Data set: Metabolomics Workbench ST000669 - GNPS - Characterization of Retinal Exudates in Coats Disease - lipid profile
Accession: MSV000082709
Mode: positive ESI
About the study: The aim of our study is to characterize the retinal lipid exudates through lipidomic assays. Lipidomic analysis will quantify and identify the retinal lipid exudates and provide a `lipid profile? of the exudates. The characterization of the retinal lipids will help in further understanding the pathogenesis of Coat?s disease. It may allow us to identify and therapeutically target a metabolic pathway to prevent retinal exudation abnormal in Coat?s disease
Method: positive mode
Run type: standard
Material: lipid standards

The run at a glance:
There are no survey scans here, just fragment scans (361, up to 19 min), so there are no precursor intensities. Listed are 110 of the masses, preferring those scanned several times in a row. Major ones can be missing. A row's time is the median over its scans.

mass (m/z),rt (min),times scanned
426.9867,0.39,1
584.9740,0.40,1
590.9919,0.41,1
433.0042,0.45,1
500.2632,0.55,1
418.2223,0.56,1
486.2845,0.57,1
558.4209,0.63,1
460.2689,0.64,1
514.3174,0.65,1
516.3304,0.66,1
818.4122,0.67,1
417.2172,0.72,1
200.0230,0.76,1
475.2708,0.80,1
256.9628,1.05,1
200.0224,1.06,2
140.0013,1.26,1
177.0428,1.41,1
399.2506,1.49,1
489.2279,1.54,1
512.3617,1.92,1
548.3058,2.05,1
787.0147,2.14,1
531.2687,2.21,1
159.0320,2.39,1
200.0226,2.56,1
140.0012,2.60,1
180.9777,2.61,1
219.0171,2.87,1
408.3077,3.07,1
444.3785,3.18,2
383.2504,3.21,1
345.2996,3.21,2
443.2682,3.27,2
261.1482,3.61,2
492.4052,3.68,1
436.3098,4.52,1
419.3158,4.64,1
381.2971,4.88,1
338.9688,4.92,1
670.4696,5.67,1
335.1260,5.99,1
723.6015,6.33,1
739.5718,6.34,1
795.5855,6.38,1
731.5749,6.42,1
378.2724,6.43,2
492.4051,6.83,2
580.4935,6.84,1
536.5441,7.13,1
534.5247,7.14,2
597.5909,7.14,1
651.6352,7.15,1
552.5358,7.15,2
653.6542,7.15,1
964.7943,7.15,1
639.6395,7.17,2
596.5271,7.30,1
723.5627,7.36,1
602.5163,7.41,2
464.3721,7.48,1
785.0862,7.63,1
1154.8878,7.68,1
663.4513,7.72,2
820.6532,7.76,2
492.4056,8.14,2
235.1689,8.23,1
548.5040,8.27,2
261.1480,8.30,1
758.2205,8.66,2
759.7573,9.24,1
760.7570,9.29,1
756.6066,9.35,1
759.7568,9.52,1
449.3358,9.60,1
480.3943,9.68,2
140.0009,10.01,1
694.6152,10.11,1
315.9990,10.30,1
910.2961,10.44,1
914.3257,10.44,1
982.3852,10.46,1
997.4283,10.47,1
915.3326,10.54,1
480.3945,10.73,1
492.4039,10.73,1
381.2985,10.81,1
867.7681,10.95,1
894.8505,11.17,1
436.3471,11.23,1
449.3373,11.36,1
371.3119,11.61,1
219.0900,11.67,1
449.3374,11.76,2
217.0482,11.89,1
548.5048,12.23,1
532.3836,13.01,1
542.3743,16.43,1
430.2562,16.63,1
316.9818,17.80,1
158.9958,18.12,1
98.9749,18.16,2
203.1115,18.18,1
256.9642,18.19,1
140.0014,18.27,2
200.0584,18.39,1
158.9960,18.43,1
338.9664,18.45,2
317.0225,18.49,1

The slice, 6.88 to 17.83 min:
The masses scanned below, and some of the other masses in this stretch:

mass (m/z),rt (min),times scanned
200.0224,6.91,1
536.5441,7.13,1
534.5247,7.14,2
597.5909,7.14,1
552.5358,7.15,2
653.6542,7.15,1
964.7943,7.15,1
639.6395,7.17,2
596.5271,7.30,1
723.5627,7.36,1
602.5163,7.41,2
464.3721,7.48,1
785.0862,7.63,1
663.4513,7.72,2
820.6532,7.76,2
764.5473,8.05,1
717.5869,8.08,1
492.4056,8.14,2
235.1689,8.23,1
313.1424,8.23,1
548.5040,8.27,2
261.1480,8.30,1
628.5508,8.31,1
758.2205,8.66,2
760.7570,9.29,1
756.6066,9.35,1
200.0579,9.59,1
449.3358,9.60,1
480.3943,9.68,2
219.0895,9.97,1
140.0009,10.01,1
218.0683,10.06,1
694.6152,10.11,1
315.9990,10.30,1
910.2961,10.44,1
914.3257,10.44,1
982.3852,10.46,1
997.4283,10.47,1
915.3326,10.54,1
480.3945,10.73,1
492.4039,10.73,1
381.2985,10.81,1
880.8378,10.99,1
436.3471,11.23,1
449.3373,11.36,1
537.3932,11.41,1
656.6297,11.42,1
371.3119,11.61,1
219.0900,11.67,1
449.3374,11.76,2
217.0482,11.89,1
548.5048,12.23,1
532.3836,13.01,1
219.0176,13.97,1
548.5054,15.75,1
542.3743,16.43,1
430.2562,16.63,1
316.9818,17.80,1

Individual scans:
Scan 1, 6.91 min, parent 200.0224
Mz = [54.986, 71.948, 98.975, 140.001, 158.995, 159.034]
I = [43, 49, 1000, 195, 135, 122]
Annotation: Likely calcium adduct ion: CaC6H10NO4+.

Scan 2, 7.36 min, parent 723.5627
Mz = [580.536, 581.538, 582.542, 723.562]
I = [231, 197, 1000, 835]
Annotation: Losses from the precursor: C2H8NO4P to 582.542. Ranked ion formulas (unconfirmed): C38H80N2O8P+ 0.13.

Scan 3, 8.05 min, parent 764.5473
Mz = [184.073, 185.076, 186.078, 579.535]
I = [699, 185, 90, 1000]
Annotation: [M+H]+ of PS 34:0, C40H78NO10P.
Assigned peaks: m/z 184.073 C5H15NO4P+; m/z 579.535 C37H71O4+ (loss of C3H8NO6P)

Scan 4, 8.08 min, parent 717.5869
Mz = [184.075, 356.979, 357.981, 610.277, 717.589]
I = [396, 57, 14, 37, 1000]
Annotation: Level 3: SM 35:1;O2 | C40H81N2O6P | [M+H]+.
Assigned peaks: m/z 184.075 C12H10NO+; m/z 717.589 precursor

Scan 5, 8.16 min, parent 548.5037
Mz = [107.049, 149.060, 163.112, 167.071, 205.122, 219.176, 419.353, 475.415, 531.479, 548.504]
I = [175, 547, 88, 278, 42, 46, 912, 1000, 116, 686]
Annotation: Ion formula C35H66NO3+; adduct and structure open. Likely class: Fatty Acyls.
Assigned peaks: m/z 107.049 C7H7O+; m/z 149.060 C9H9O2+; m/z 163.112 C11H15O+; m/z 167.071 C9H11O3+; m/z 205.122 C13H17O2+; m/z 219.176 C15H23O+; m/z 419.353 C27H47O3+ (loss of C8H19N); m/z 475.415 C31H55O3+ (loss of C4H11N); m/z 531.479 C35H63O3+ (loss of NH3); m/z 548.504 precursor

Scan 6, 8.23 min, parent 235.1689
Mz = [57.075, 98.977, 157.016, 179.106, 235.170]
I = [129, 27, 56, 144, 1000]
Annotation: Likely formula C15H22O2 ([M+H]+, ion C15H23O2+).

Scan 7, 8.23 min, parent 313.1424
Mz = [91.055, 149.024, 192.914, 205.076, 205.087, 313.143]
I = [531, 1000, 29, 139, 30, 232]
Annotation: [M+H]+ of C19H20O4: Benzyl butyl phthalate, CCCCOC(=O)c1ccccc1C(=O)OCc1ccccc1, or an isomer much like it.
Assigned peaks: m/z 91.055 C7H7+; m/z 149.024 C8H5O3+ (loss of C11H16O); m/z 313.143 precursor

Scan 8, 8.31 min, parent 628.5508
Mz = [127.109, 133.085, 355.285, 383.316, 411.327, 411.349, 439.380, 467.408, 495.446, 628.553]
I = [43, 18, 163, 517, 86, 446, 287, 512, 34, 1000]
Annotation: triacylglycerol; TG 34:0; C37H70O6; [M+NH4]+. Sum composition; the individual chains are not resolved.
Assigned peaks: m/z 355.285 C21H39O4+; m/z 383.316 C23H43O4+; m/z 411.349 C25H47O4+; m/z 439.380 C27H51O4+ (loss of C10H23NO2); m/z 467.408 C29H55O4+ (loss of C8H19NO2); m/z 628.553 precursor

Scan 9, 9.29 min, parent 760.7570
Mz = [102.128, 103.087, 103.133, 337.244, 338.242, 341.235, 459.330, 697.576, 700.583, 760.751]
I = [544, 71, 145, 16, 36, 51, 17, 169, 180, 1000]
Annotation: Small ions: 103.087 C4H11N2O+, 102.128 C6H16N+.

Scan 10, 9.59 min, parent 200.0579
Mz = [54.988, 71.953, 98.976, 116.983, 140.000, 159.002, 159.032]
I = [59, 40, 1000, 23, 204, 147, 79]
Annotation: Likely calcium adduct ion: CaC7H14NO3+.

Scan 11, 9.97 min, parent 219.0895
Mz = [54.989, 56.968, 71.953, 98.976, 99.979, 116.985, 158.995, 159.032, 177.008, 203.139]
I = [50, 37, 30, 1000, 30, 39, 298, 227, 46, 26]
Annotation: Reads as metal adduct ion.

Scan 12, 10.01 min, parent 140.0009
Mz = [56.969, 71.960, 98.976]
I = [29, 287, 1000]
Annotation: Reads as inorganic or metal-containing ion.

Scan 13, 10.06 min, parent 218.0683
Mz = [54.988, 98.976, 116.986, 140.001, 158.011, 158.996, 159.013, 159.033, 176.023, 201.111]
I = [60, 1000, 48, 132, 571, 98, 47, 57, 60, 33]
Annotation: Likely calcium adduct ion: CaC5H17NO4Na+.

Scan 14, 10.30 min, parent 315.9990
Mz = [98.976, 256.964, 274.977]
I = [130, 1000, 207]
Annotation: Reads as inorganic or metal-containing ion.

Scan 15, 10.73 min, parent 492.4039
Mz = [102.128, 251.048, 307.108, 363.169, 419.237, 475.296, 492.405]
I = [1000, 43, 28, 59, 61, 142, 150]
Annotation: Small ions: 102.128 C6H16N+. Ranked ion formulas (unconfirmed): C30H54NO4+ 0.48.

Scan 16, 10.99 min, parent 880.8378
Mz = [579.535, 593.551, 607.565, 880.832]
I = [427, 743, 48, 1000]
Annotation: Likely formula C55H106O6 ([M+NH4]+, ion C55H110NO6+).
Assigned peaks: m/z 579.535 C37H71O4+; m/z 593.551 C38H73O4+; m/z 607.565 C39H75O4+; m/z 880.832 precursor

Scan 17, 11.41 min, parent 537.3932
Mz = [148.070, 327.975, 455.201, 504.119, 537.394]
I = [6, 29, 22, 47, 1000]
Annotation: Ion formula probably C35H53O4+.

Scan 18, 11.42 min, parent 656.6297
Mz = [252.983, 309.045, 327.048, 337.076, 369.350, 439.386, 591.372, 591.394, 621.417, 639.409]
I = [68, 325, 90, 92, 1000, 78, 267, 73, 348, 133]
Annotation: Ion formula probably C44H82NO2+. A better scan would help confirm this.

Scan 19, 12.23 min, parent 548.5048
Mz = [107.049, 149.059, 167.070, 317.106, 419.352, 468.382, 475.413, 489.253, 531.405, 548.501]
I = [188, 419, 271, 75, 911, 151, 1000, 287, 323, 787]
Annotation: Likely Irganox 1076, CCCCCCCCCCCCCCCCCCOC(=O)CCc1cc(C(C)(C)C)c(O)c(C(C)(C)C)c1 or a close isomer (C35H62O3, [M+NH4]+). Likely class: Fatty Acyls.
Ranked candidates for C35H62O3 [M+NH4]+: Irganox 1076, CCCCCCCCCCCCCCCCCCOC(=O)CCc1cc(C(C)(C)C)c(O)c(C(C)(C)C)c1 38%; octadecyl 3-(2,3-ditert-butyl-4-hydroxyphenyl)propanoate, CCCCCCCCCCCCCCCCCCOC(=O)CCc1ccc(O)c(C(C)(C)C)c1C(C)(C)C 3%; not listed 59%
Assigned peaks: m/z 107.049 C7H7O+; m/z 149.059 C9H9O2+; m/z 167.070 C9H11O3+; m/z 419.352 C27H47O3+ (loss of C8H19N); m/z 475.413 C31H55O3+ (loss of C4H11N); m/z 548.501 precursor

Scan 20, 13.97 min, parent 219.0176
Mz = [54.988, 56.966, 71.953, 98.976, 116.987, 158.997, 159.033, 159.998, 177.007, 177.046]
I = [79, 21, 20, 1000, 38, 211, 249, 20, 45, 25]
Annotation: Reads as metal adduct ion.

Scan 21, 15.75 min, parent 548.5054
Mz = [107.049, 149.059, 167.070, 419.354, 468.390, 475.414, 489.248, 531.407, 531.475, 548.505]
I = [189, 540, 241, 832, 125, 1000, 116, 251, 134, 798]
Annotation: Likely Irganox 1076, CCCCCCCCCCCCCCCCCCOC(=O)CCc1cc(C(C)(C)C)c(O)c(C(C)(C)C)c1 or a close isomer (C35H62O3, [M+NH4]+).
Ranked candidates for C35H62O3 [M+NH4]+: Irganox 1076, CCCCCCCCCCCCCCCCCCOC(=O)CCc1cc(C(C)(C)C)c(O)c(C(C)(C)C)c1 38%; octadecyl 3-(2,3-ditert-butyl-4-hydroxyphenyl)propanoate, CCCCCCCCCCCCCCCCCCOC(=O)CCc1ccc(O)c(C(C)(C)C)c1C(C)(C)C 3%; not listed 59%
Assigned peaks: m/z 107.049 C7H7O+; m/z 149.059 C9H9O2+; m/z 167.070 C9H11O3+; m/z 419.354 C27H47O3+ (loss of C8H19N); m/z 475.414 C31H55O3+ (loss of C4H11N); m/z 531.475 C35H63O3+ (loss of NH3); m/z 548.505 precursor

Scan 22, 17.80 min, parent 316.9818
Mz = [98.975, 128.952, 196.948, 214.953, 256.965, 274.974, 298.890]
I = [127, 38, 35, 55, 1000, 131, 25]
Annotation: Reads as inorganic or metal-containing ion.

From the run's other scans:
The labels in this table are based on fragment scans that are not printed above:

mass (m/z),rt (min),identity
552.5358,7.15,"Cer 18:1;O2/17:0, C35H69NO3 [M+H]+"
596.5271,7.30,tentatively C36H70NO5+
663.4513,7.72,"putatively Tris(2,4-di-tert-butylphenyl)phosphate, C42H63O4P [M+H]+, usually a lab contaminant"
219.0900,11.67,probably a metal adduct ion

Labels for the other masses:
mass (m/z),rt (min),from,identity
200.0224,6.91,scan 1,probably a calcium adduct ion
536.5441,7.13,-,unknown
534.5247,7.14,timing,probably [M+H-H2O]+ of the molecule that gives 552.5358 (Cer 18:1;O2/17:0)
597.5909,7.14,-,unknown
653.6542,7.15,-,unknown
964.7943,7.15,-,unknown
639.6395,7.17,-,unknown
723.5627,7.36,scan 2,unknown
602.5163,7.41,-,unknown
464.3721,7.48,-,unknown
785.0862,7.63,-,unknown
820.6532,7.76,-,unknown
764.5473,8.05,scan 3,"PS 34:0, C40H78NO10P [M+H]+"
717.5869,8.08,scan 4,"SM 35:1;O2, C40H81N2O6P [M+H]+"
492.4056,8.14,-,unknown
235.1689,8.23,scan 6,probably C15H22O2 [M+H]+
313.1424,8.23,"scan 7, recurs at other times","Benzyl butyl phthalate or an isomer, C19H20O4 [M+H]+, usually a lab contaminant (perhaps background, or a peak's tail)"
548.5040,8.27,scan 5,C35H66NO3+
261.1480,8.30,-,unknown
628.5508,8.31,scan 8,"TG 34:0, C37H70O6 [M+NH4]+"
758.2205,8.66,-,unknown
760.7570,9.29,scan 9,unknown
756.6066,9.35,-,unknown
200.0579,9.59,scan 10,probably a calcium adduct ion
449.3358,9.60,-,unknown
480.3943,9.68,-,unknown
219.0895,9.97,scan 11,probably a metal adduct ion
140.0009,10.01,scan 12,probably an inorganic or metal-containing ion
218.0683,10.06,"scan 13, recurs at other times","probably a calcium adduct ion (perhaps background, or a peak's tail)"
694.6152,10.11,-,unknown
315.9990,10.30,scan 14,probably an inorganic or metal-containing ion
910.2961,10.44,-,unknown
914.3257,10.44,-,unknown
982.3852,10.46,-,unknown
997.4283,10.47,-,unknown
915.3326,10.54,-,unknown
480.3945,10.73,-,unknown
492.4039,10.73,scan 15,unknown
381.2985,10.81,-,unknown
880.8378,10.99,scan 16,probably C55H106O6 [M+NH4]+
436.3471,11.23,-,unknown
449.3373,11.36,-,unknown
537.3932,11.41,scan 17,tentatively C35H53O4+
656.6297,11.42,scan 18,tentatively C44H82NO2+
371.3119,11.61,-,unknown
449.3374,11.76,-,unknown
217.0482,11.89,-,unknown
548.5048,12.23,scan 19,"likely Irganox 1076 or an isomer, C35H62O3 [M+NH4]+, usually a lab contaminant"
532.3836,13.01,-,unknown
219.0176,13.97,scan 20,probably a metal adduct ion
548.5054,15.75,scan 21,"likely Irganox 1076 or an isomer, C35H62O3 [M+NH4]+, usually a lab contaminant"
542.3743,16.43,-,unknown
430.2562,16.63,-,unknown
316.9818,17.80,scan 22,probably an inorganic or metal-containing ion

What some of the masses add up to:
- At 7.15 min, 2 masses probably come from one molecule, Cer 18:1;O2/17:0 (C35H69NO3): 552.5358 [M+H]+ and 534.5247 [M+H-H2O]+.